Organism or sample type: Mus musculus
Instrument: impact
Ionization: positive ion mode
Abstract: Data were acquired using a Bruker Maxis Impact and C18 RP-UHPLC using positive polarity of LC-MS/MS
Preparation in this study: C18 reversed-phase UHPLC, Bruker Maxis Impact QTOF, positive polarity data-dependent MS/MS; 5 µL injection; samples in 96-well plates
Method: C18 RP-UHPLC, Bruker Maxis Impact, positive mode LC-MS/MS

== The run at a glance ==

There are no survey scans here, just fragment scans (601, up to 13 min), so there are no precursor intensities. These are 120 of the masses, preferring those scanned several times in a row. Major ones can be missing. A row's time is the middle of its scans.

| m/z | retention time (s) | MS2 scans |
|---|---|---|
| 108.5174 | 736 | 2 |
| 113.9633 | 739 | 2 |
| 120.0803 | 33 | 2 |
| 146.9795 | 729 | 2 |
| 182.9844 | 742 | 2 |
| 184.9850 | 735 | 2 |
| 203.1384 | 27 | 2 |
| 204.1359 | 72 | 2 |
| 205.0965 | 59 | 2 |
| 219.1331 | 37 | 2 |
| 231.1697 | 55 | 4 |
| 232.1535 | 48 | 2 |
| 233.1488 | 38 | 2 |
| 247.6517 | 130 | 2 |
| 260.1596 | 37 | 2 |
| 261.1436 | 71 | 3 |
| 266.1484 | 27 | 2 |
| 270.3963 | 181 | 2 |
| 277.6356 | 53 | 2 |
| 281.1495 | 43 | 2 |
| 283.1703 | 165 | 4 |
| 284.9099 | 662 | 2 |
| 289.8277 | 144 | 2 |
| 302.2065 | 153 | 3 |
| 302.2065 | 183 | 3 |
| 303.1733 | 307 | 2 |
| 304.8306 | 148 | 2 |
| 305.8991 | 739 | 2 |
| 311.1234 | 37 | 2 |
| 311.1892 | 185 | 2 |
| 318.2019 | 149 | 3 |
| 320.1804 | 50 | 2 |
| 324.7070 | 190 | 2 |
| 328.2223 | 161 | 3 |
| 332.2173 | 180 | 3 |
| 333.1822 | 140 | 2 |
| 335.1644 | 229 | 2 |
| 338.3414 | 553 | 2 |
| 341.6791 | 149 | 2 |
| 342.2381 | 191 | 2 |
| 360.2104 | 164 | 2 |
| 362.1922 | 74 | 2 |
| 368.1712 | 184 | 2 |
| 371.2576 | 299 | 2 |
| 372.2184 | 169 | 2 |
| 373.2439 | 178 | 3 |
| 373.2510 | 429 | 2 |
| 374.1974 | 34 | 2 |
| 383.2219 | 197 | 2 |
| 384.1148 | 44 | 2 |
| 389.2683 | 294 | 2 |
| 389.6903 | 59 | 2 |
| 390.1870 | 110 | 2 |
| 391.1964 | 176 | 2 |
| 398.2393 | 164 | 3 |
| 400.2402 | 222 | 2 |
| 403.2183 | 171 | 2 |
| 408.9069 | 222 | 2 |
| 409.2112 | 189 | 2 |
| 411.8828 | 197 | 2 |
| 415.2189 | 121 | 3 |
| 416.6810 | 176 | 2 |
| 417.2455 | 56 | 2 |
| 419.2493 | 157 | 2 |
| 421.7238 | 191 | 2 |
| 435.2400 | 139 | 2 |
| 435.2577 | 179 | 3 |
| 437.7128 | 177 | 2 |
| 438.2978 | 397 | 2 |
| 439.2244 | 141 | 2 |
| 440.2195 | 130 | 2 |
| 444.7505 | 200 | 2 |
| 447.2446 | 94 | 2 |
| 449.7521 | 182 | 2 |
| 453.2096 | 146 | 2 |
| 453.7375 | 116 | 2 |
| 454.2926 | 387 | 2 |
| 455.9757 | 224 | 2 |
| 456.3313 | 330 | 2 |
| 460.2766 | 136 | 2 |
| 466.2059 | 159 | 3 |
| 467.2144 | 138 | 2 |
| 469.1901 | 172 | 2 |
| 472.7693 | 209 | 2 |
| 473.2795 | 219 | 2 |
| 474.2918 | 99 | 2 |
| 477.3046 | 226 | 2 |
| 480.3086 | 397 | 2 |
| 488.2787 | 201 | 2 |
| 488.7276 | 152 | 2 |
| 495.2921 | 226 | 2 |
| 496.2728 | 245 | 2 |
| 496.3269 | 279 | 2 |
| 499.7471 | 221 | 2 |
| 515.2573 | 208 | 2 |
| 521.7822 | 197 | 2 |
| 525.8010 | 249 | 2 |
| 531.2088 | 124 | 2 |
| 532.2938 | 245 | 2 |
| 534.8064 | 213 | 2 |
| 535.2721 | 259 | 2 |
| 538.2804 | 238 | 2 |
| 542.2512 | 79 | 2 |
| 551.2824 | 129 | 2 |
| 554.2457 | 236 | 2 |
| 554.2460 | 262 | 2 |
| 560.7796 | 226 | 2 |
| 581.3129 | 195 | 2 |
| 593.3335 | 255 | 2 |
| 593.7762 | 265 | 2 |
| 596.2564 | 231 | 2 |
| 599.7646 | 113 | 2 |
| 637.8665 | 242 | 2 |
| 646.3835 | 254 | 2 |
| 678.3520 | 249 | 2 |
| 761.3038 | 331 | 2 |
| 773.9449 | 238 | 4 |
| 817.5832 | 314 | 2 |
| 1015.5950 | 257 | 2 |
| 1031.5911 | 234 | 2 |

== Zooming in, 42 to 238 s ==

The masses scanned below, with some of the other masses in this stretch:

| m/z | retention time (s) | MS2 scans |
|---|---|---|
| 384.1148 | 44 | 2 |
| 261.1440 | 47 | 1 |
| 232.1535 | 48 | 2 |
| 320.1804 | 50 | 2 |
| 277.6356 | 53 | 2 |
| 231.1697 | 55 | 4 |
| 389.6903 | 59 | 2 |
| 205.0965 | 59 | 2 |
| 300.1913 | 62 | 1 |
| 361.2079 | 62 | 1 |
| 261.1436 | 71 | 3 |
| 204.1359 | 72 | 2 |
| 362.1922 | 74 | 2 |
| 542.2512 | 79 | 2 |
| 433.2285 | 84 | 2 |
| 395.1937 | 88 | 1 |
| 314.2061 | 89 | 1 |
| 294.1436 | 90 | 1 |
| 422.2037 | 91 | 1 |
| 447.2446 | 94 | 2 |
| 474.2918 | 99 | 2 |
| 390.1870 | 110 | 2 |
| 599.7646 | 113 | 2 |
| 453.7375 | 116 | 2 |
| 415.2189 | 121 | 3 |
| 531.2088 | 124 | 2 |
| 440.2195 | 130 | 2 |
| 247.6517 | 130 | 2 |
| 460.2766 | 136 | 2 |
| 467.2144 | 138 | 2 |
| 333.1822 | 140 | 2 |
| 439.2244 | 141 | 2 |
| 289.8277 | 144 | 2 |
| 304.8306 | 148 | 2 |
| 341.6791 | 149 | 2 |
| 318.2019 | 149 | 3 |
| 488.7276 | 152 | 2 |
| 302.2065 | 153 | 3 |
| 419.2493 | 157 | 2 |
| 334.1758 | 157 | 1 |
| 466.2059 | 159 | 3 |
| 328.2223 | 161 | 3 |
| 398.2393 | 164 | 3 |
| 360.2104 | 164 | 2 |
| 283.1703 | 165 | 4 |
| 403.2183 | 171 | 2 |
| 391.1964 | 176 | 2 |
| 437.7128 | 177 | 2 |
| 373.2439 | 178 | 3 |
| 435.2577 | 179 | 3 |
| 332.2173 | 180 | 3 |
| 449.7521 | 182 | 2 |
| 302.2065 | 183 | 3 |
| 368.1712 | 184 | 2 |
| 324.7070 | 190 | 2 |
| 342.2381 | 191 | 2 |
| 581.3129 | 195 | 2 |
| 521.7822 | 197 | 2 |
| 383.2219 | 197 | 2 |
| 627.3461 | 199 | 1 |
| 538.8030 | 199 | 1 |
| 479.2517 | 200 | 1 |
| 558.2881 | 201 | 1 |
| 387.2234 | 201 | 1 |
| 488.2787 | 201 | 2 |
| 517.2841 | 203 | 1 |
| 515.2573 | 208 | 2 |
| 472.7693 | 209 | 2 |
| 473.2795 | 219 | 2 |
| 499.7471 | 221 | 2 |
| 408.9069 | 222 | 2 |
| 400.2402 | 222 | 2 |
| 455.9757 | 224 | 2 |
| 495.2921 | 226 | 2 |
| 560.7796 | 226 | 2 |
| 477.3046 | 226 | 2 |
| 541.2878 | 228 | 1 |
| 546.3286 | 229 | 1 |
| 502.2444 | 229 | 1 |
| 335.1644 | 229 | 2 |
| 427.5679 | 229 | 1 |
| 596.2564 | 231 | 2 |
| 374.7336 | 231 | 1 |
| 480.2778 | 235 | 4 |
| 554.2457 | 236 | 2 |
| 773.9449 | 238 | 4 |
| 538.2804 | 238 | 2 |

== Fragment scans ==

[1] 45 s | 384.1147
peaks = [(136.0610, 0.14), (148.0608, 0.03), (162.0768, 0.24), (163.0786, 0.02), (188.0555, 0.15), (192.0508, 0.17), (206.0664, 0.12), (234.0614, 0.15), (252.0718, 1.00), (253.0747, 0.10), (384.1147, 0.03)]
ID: [M+H]+ of S-N6-succinyladenosine (C14H17N5O8); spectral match. O=C(O)CC(Nc1ncnc2c1ncn2C1OC(CO)C(O)C1O)C(=O)O.
Assigned peaks:
m/z 384.1147 C14H18N5O8+ (precursor)
m/z 252.0718 C9H10N5O4+ (*n1cnc2c(NC(CC(=O)O)C(=O)O)ncnc21)
m/z 234.0614 C9H8N5O3+
m/z 206.0664 C8H8N5O2+
m/z 192.0508 C7H6N5O2+
m/z 162.0768 C7H8N5+
m/z 136.0610 C5H6N5+ protonated adenine

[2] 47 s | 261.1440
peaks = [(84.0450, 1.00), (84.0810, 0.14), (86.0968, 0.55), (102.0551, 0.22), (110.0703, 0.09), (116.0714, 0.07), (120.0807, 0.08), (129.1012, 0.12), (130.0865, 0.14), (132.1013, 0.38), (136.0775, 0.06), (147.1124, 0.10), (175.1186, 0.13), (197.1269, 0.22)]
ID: Ion C11H21N2O5+, likely [M+H]+ of C11H20N2O5; structure open. (p = 0.96).
Assigned peaks:
m/z 197.1269 C10H17N2O2+ (CH2O2 + H2O lost)
m/z 132.1013 C6H14NO2+
m/z 130.0865 C6H12NO2+
m/z 102.0551 C4H8NO2+
m/z 86.0968 C5H12N+
m/z 84.0810 C5H10N+
m/z 84.0450 C4H6NO+
Possible structures for C11H20N2O5 [M+H]+ (probability):
Glu-Leu, CC(C)CC(NC(=O)C(N)CCC(=O)O)C(=O)O, p=50%
glutamylisoleucine, CCC(C)C(NC(=O)C(N)CCC(=O)O)C(=O)O, p=4%
other, p=46%

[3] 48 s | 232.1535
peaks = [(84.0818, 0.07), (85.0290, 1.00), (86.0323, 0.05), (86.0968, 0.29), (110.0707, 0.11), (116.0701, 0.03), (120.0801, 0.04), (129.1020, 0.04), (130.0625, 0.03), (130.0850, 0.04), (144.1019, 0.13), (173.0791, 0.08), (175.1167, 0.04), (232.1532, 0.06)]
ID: [M+H]+ of CAR 4:0, C11H21NO4 (rule-based lipid annotation).
Assigned peaks:
m/z 232.1532 C11H22NO4+ (precursor)
m/z 144.1019 C7H14NO2+ (C4H8O2 lost)
m/z 130.0850 C6H12NO2+
m/z 86.0968 C5H12N+
m/z 85.0290 C4H5O2+

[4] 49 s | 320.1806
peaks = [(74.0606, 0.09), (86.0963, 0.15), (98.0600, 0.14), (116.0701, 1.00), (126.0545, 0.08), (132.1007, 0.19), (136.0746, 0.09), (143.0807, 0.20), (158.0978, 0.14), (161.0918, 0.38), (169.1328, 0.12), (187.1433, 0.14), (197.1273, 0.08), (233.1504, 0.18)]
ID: Ion C13H26N3O6+, likely [M+H]+ of C13H25N3O6; structure open. (p = 0.91).
Assigned peaks:
m/z 197.1273 C10H17N2O2+
m/z 187.1433 C9H19N2O2+
m/z 169.1328 C9H17N2O+
m/z 161.0918 C6H13N2O3+
m/z 143.0807 C6H11N2O2+
m/z 136.0746 C8H10NO+
m/z 132.1007 C6H14NO2+
m/z 126.0545 C6H8NO2+
m/z 116.0701 C5H10NO2+
m/z 98.0600 C5H8NO+
m/z 86.0963 C5H12N+
m/z 74.0606 C3H8NO+
Possible structures for C13H25N3O6 [M+H]+ (probability):
Ser-Thr-Ile, CCC(C)C(NC(=O)C(NC(=O)C(N)CO)C(C)O)C(=O)O, p=14%
Ser-Thr-Leu, CC(C)CC(NC(=O)C(NC(=O)C(N)CO)C(C)O)C(=O)O, p=10%
other, p=76%

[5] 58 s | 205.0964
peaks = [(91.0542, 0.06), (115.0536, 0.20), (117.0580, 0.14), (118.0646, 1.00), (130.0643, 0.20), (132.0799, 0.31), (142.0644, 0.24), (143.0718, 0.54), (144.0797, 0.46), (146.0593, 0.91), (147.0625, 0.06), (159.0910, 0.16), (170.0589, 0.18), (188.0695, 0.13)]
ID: Neutral formula C11H12N2O2 ([M+H]+); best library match Tryptophan, SMILES NC(Cc1c[nH]c2ccccc12)C(=O)O.
Assigned peaks:
m/z 188.0695 C11H10NO2+ (NH3 lost)
m/z 170.0589 C11H8NO+ (H2O + NH3 lost)
m/z 159.0910 C10H11N2+ tryptophan immonium
m/z 146.0593 C9H8NO+ (C2H5NO lost)
m/z 144.0797 C10H10N+ (CH3NO2 lost)
m/z 143.0718 C10H9N+•
m/z 142.0644 C10H8N+ (CH5NO2 lost)
m/z 132.0799 C9H10N+ (*Cc1c[nH]c2ccccc12)
m/z 130.0643 C9H8N+ indolylmethyl (quinolinium)
m/z 118.0646 C8H8N+ (*c1c[nH]c2ccccc12)
m/z 115.0536 C9H7+ (C2H6N2O2 lost)
m/z 91.0542 C7H7+

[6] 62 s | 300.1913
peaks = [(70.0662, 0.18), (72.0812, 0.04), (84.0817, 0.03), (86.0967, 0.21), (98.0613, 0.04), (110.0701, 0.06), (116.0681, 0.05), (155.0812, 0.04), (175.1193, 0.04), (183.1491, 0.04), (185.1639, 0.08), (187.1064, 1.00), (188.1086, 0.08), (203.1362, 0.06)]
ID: Ion C14H26N3O4+, likely [M+H]+ of C14H25N3O4; structure open. (p = 0.98).
Assigned peaks:
m/z 187.1064 C8H15N2O3+
m/z 185.1639 C10H21N2O+
m/z 110.0701 C5H8N3+
m/z 86.0967 C5H12N+
Possible structures for C14H25N3O4 [M+H]+ (probability):
Ile-Pro-Ala, CCC(C)C(N)C(=O)N1CCCC1C(=O)NC(C)C(=O)O, p=6%
Leu-Pro-Ala, CC(C)CC(N)C(=O)N1CCCC1C(=O)NC(C)C(=O)O, p=4%
other, p=90%

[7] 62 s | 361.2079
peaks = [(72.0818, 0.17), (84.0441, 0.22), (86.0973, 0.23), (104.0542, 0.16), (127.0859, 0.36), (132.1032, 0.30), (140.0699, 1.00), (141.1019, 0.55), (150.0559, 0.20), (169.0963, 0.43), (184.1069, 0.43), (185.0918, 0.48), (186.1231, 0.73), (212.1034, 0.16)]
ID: Ion C15H29N4O6+, likely [M+H]+ of C15H28N4O6; structure open. (p = 0.93).
Assigned peaks:
m/z 212.1034 C11H16O4+•
m/z 186.1231 C8H16N3O2+
m/z 185.0918 C8H13N2O3+
m/z 184.1069 C8H14N3O2+
m/z 169.0963 C8H13N2O2+
m/z 141.1019 C7H13N2O+
m/z 140.0699 C7H10NO2+
m/z 127.0859 C6H11N2O+
m/z 84.0441 C4H6NO+

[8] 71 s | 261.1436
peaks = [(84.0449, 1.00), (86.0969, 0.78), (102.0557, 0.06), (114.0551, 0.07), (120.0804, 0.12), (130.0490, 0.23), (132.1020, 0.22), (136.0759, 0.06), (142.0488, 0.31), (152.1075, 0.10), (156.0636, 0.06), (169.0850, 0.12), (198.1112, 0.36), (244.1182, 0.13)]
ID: [M+H]+ of C11H20N2O5. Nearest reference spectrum gamma-Glutamylleucine, CC(C)CC(NC(=O)CCC(N)C(=O)O)C(=O)O; the fit is partial, so an isomer is as likely.
Assigned peaks:
m/z 198.1112 C10H16NO3+ (CH5NO2 lost)
m/z 142.0488 C6H8NO3+
m/z 132.1020 C6H14NO2+
m/z 130.0490 C5H8NO3+
m/z 114.0551 C5H8NO2+
m/z 86.0969 C5H12N+
m/z 84.0449 C4H6NO+

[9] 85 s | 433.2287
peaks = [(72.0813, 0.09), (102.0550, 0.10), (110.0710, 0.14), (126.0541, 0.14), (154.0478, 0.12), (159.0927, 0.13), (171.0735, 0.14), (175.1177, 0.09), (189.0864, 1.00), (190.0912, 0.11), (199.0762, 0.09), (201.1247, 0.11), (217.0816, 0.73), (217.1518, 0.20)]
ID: Ion C18H33N4O8+, likely [M+H]+ of C18H32N4O8; structure open. (p = 0.92).
Assigned peaks:
m/z 217.0816 C8H13N2O5+
m/z 201.1247 C12H15N3+•
m/z 189.0864 C7H13N2O4+
m/z 154.0478 C5H6N4O2+•
m/z 126.0541 C6H8NO2+
m/z 110.0710 C5H8N3+
m/z 102.0550 C4H8NO2+
m/z 72.0813 C4H10N+
Possible structures for C18H32N4O8 [M+H]+ (probability):
CC(C)C(NC(=O)C(NC(=O)C(CCC(=O)O)NC(=O)C(N)CO)C(C)C)C(=O)O (in silico), p=18%
other, p=82%

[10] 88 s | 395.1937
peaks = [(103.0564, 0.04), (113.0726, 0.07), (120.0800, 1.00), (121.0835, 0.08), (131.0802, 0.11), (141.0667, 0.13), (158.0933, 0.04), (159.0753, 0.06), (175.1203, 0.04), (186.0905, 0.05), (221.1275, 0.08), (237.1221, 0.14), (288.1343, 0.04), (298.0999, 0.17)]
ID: Ion C18H27N4O6+, likely [M+H]+ of C18H26N4O6; structure open. (p = 0.96).
Assigned peaks:
m/z 237.1221 C12H17N2O3+
m/z 221.1275 C12H17N2O2+
m/z 186.0905 C12H12NO+
m/z 159.0753 C6H11N2O3+
m/z 131.0802 C5H11N2O2+
Possible structures for C18H26N4O6 [M+H]+ (probability):
CC(NC(=O)C(Cc1ccccc1)NC(=O)C(NC(=O)CN)C(C)O)C(=O)O (in silico), p=20%
other, p=80%

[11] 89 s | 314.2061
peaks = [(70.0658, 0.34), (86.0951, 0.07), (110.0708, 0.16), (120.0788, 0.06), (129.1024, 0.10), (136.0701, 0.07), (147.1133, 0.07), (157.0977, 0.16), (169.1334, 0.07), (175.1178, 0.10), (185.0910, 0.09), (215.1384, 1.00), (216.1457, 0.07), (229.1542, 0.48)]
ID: Ion C15H28N3O4+, likely [M+H]+ of C15H27N3O4; structure open. (p = 0.98).
Assigned peaks:
m/z 229.1542 C11H21N2O3+ (C4H7NO lost)
m/z 215.1384 C10H19N2O3+ (C5H9NO lost)
m/z 185.0910 C8H13N2O3+
m/z 169.1334 C9H17N2O+
m/z 110.0708 C5H8N3+
m/z 86.0951 C5H12N+
m/z 70.0658 C4H8N+
Possible structures for C15H27N3O4 [M+H]+ (probability):
Val-Pro-Val, CC(C)C(N)C(=O)N1CCCC1C(=O)NC(C(=O)O)C(C)C, p=22%
Pro-Val-Val, CC(C)C(NC(=O)C(NC(=O)C1CCCN1)C(C)C)C(=O)O, p=6%
other, p=72%

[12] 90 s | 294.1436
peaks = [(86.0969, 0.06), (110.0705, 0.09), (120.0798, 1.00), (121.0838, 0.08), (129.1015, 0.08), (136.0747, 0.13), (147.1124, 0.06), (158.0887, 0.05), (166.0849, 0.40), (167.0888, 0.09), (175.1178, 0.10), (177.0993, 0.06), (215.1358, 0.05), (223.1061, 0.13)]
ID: Ion C14H20N3O4+, likely [M+H]+ of C14H19N3O4; structure open. (p = 0.97).
Assigned peaks:
m/z 223.1061 C11H15N2O3+ (C3H5NO lost)
m/z 166.0849 C9H12NO2+
m/z 136.0747 C8H10NO+
m/z 110.0705 C5H8N3+
m/z 86.0969 C5H12N+

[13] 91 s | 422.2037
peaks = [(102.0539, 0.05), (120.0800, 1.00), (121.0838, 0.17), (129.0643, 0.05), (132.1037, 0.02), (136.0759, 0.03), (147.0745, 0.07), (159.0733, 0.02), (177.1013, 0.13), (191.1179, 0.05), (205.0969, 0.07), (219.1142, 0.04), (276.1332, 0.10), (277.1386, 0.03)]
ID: Ion C19H28N5O6+, likely [M+H]+ of C19H27N5O6; structure open. (p = 0.96). Class: Polypeptides.
Assigned peaks:
m/z 276.1332 C14H18N3O3+
m/z 205.0969 C11H13N2O2+
m/z 191.1179 C11H15N2O+
m/z 177.1013 C10H13N2O+
m/z 102.0539 C4H8NO2+

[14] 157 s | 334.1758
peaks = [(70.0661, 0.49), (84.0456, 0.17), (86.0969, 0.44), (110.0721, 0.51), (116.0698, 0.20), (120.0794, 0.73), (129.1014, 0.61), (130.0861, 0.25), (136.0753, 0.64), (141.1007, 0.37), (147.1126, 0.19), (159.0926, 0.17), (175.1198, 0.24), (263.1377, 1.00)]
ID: Ion C17H24N3O4+, likely [M+H]+ of C17H23N3O4; structure open. (p = 0.90).
Assigned peaks:
m/z 263.1377 C14H19N2O3+ (C3H5NO lost)
m/z 141.1007 C7H13N2O+
m/z 136.0753 C8H10NO+
m/z 130.0861 C6H12NO2+
m/z 116.0698 C5H10NO2+
m/z 86.0969 C5H12N+
Possible structures for C17H23N3O4 [M+H]+ (probability):
Ala-Pro-Phe, CC(N)C(=O)N1CCCC1C(=O)NC(Cc1ccccc1)C(=O)O, p=10%
Ala-Phe-Pro, CC(N)C(=O)NC(Cc1ccccc1)C(=O)N1CCCC1C(=O)O, p=5%
other, p=85%

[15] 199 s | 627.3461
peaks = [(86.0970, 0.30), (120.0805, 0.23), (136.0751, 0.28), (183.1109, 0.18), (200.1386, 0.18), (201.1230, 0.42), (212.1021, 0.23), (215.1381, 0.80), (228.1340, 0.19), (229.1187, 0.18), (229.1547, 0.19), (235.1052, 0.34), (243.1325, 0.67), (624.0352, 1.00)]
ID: Fragments with one fitting formula: 86.0970 C5H12N+. Formula: undetermined. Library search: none.

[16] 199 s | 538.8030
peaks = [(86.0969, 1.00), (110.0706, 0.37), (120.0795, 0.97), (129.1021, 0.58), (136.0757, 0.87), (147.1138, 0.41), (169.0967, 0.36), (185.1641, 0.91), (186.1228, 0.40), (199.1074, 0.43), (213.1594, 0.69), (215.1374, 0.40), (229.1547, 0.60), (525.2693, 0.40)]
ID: Fragments with one fitting formula: 136.0757 C8H10NO+, 110.0706 C5H8N3+, 86.0969 C5H12N+. Formula: undetermined. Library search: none.

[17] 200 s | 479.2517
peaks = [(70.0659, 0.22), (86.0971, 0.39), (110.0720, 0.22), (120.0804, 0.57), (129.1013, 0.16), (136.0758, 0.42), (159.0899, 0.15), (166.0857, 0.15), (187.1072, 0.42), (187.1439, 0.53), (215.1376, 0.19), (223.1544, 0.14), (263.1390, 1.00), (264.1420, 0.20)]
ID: Fragments with one fitting formula: 136.0758 C8H10NO+. Formula: undetermined. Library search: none.

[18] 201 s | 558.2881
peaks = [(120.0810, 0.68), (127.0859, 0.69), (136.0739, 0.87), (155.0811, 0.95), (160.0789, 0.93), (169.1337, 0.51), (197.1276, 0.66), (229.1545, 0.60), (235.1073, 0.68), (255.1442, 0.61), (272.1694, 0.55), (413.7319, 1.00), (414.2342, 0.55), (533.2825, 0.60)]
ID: Ion C26H41N5NaO7+, likely [M+Na]+ of C26H41N5O7; structure open. Another ion of the same compound would help confirm this. (p = 0.81).
Assigned peaks:
m/z 197.1276 C10H17N2O2+
m/z 169.1337 C9H17N2O+
m/z 155.0811 C7H11N2O2+
m/z 136.0739 C6H8N4+•
m/z 127.0859 C6H11N2O+

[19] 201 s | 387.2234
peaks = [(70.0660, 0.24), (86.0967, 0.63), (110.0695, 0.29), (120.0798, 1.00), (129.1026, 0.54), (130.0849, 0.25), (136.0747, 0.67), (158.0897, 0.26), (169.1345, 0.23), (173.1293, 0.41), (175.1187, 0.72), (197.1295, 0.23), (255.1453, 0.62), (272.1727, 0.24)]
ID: Fragments with one fitting formula: 86.0967 C5H12N+. Formula candidates: C17H31N4O6+, score 0.08. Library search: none.

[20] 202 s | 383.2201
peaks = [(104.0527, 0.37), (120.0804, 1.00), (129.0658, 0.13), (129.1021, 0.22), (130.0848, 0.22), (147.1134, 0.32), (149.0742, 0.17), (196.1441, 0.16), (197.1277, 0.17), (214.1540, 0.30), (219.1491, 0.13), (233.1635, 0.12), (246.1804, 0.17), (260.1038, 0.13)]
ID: Formula: undetermined. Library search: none.

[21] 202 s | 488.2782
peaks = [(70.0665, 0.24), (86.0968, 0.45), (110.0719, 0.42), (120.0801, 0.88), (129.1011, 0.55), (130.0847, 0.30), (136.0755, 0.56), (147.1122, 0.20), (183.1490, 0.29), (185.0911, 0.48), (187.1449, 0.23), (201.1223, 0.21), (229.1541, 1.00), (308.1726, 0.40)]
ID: Fragments with one fitting formula: 136.0755 C8H10NO+, 86.0968 C5H12N+. Formula: undetermined. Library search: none.

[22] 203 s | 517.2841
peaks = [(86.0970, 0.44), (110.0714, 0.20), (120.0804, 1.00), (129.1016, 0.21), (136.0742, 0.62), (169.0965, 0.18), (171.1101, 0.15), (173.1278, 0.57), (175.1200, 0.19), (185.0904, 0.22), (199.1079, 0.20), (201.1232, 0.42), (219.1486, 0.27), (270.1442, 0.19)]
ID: Fragments with one fitting formula: 86.0970 C5H12N+. Formula: undetermined. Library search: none.

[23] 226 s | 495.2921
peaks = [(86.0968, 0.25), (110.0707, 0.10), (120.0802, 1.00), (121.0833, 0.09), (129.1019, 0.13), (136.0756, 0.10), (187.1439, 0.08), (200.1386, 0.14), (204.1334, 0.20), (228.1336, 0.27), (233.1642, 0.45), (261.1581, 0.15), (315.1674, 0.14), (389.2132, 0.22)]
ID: Fragments with one fitting formula: 136.0756 C8H10NO+, 110.0707 C5H8N3+, 86.0968 C5H12N+. Formula candidates: C23H39N6O6+, score 0.10. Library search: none.

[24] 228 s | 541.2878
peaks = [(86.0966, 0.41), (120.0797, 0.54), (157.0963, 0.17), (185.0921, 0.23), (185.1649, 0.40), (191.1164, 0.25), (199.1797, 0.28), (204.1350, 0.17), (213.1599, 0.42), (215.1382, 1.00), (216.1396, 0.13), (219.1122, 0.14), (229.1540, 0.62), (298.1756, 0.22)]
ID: Fragments with one fitting formula: 86.0966 C5H12N+. Formula: undetermined. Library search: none.

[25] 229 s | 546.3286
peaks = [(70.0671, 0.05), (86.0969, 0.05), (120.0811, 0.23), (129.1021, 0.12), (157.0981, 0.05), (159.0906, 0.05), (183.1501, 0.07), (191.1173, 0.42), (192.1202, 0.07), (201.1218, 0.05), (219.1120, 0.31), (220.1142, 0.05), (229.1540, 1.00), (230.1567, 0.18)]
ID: Ion C28H44N5O6+, likely [M+H]+ of C28H43N5O6; structure open. (p = 0.86). Class: Polypeptides.
Assigned peaks:
m/z 229.1540 C11H21N2O3+
m/z 219.1120 C12H15N2O2+
m/z 201.1218 C9H17N2O3+
m/z 191.1173 C11H15N2O+
m/z 159.0906 C10H11N2+
m/z 86.0969 C5H12N+

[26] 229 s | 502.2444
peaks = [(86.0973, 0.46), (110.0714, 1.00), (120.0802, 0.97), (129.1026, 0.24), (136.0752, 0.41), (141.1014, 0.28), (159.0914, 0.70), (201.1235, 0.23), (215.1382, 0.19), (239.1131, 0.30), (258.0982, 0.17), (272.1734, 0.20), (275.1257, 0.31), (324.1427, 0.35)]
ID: Fragments with one fitting formula: 159.0914 C10H11N2+, 136.0752 C8H10NO+. Formula: undetermined. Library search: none.

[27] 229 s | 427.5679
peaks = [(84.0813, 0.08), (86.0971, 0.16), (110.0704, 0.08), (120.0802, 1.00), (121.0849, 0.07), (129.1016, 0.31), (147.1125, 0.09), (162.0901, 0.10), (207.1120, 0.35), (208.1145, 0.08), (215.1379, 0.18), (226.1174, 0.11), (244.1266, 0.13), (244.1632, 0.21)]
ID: Fragments with one fitting formula: 110.0704 C5H8N3+, 84.0813 C5H10N+. Formula: undetermined. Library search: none.

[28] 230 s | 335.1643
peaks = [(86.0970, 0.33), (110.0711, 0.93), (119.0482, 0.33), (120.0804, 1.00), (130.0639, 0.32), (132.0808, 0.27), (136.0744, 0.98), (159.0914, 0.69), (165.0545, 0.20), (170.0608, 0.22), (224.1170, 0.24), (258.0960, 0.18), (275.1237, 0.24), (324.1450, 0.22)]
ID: Fragments with one fitting formula: 159.0914 C10H11N2+, 132.0808 C9H10N+, 130.0639 C9H8N+, 86.0970 C5H12N+. Formula: undetermined. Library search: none.

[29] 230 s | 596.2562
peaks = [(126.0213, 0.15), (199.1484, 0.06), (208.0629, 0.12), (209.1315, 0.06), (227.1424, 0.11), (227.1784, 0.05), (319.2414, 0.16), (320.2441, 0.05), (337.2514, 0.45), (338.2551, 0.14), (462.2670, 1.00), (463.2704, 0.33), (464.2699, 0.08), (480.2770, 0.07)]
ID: [M+H]+ of C26H45NO10S2; a weak lead is 3-Sulfocholyltaurine, CC(CCC(=O)NCCS(=O)(=O)O)C1CCC2C3C(O)CC4CC(OS(=O)(=O)O)CCC4(C)C3CC(O)C12C or something close to it. (p = 0.53).
Assigned peaks:
m/z 337.2514 C24H33O+
m/z 319.2414 C24H31+
m/z 227.1784 C17H23+
m/z 227.1424 C16H19O+
m/z 209.1315 C16H17+
m/z 208.0629 C7H14NO4S+
m/z 199.1484 C15H19+
m/z 126.0213 C2H8NO3S+
Possible structures for C26H45NO10S2 [M+H]+ (probability):
3-Sulfocholyltaurine, CC(CCC(=O)NCCS(=O)(=O)O)C1CCC2C3C(O)CC4CC(OS(=O)(=O)O)CCC4(C)C3CC(O)C12C, p=40%
CC(CCC(=O)NCCS(=O)(=O)O)C1CCC2C3C(OS(=O)(=O)O)CC4CC(O)CCC4(C)C3CC(O)C12C, p=13%
CC(CCC(=O)NCCS(=O)(=O)O)C1CCC2C3C(OS(=O)(=O)O)C(O)C4CC(O)CCC4(C)C3CCC12C, p=6%
other, p=41%

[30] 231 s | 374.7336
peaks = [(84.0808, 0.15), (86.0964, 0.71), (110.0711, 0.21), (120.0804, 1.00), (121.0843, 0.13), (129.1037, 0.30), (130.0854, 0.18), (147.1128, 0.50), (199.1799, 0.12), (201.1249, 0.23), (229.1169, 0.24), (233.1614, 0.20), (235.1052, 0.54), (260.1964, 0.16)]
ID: Fragments with one fitting formula: 86.0964 C5H12N+, 84.0808 C5H10N+. Formula: undetermined. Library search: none.

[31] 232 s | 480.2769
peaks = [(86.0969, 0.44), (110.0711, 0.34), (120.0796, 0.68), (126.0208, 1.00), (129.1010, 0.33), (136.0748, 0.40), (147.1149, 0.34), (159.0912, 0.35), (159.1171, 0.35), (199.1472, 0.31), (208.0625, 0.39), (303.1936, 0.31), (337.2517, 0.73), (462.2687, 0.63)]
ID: The ion is C26H42NO5S+. (p = 0.99). Class: Steroids and steroid derivatives.
Assigned peaks:
m/z 337.2517 C24H33O+
m/z 303.1936 C19H27O3+
m/z 208.0625 C7H14NO4S+
m/z 199.1472 C15H19+
m/z 159.1171 C12H15+
m/z 136.0748 C8H10NO+
m/z 126.0208 C2H8NO3S+
m/z 86.0969 C5H12N+

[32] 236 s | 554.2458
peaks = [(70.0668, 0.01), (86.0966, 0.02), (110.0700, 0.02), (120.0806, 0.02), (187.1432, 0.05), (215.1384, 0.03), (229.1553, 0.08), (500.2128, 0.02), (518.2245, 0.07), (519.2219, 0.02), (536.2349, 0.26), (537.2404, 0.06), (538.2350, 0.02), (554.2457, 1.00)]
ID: Losses from the precursor: H2O to 536.2349, 2 H2O to 518.2245. Fragments with one fitting formula: 110.0700 C5H8N3+, 86.0966 C5H12N+. Formula: undetermined. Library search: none.

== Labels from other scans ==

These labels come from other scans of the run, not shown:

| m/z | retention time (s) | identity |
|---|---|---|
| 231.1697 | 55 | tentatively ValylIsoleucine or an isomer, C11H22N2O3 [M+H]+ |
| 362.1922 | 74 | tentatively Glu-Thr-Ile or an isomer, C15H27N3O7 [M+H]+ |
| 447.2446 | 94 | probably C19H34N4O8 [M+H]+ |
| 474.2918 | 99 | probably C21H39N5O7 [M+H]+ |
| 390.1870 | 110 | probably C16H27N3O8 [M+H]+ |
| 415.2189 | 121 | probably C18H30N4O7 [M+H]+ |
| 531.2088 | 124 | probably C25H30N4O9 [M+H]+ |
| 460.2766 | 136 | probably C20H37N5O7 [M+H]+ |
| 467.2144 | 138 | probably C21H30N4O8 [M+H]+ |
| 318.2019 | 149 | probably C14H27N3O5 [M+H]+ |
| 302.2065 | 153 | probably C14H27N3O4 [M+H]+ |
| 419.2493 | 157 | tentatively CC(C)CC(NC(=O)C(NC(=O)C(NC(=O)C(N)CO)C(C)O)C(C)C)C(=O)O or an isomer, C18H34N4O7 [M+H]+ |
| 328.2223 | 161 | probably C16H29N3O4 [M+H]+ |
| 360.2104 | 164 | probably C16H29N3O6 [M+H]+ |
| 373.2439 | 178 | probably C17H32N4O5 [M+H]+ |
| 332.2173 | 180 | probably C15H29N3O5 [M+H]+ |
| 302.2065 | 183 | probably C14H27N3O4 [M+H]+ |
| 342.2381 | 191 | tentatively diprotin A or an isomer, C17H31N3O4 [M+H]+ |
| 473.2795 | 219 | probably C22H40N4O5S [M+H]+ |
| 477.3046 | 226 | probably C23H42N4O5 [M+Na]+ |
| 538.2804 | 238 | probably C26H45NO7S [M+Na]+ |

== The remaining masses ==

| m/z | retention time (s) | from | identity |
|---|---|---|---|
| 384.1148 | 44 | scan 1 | putatively S-N6-succinyladenosine, C14H17N5O8 [M+H]+ |
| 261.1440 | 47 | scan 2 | probably C11H20N2O5 [M+H]+ |
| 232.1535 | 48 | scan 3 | CAR 4:0, C11H21NO4 [M+H]+ |
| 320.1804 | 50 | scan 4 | probably C13H25N3O6 [M+H]+ |
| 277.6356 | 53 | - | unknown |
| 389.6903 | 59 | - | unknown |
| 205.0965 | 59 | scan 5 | putatively Tryptophan, C11H12N2O2 [M+H]+ |
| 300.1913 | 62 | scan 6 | probably C14H25N3O4 [M+H]+ |
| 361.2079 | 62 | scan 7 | probably C15H28N4O6 [M+H]+ |
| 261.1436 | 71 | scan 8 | tentatively gamma-Glutamylleucine or an isomer, C11H20N2O5 [M+H]+ |
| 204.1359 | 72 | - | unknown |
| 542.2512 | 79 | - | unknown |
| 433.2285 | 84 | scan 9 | probably C18H32N4O8 [M+H]+ |
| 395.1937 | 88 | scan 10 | probably C18H26N4O6 [M+H]+ |
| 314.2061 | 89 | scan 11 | probably C15H27N3O4 [M+H]+ |
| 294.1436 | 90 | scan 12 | probably C14H19N3O4 [M+H]+ |
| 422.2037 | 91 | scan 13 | probably C19H27N5O6 [M+H]+ |
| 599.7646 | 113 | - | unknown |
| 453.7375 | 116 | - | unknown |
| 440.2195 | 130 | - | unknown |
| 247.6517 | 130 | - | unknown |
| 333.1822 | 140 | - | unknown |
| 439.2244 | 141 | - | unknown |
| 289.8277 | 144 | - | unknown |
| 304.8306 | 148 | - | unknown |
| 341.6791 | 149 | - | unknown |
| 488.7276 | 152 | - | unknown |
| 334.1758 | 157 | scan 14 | probably C17H23N3O4 [M+H]+ |
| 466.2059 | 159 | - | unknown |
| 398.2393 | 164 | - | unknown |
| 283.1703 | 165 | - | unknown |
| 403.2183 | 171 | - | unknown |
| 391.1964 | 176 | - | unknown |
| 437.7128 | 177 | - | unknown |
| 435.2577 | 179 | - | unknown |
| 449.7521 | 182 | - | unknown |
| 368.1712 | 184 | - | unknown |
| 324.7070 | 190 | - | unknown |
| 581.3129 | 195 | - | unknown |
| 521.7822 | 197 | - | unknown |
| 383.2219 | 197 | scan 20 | unknown |
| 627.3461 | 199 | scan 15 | unknown |
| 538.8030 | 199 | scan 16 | unknown |
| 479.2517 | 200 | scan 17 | unknown |
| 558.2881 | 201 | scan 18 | probably C26H41N5O7 [M+Na]+ |
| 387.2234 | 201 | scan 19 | unknown |
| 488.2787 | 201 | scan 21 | unknown |
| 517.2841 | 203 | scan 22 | unknown |
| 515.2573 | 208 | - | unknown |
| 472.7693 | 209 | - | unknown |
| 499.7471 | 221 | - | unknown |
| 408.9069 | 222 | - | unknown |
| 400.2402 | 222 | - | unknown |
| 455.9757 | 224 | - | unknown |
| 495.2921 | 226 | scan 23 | unknown |
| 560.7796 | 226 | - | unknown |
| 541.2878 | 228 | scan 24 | unknown |
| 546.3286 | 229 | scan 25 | probably C28H43N5O6 [M+H]+ |
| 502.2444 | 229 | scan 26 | unknown |
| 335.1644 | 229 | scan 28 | unknown |
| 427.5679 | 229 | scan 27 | unknown |
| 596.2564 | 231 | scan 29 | tentatively 3-Sulfocholyltaurine or an isomer, C26H45NO10S2 [M+H]+ |
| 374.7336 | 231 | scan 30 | unknown |
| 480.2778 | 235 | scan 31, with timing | probably [M+H-2H2O]+ of the molecule that gives 538.2804 (C26H45NO7S) |
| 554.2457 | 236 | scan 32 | unknown |
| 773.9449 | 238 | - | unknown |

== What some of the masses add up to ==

- At 238 s, 2 masses probably come from one molecule, C26H45NO7S: 538.2804 [M+Na]+ and 480.2778 [M+H-2H2O]+.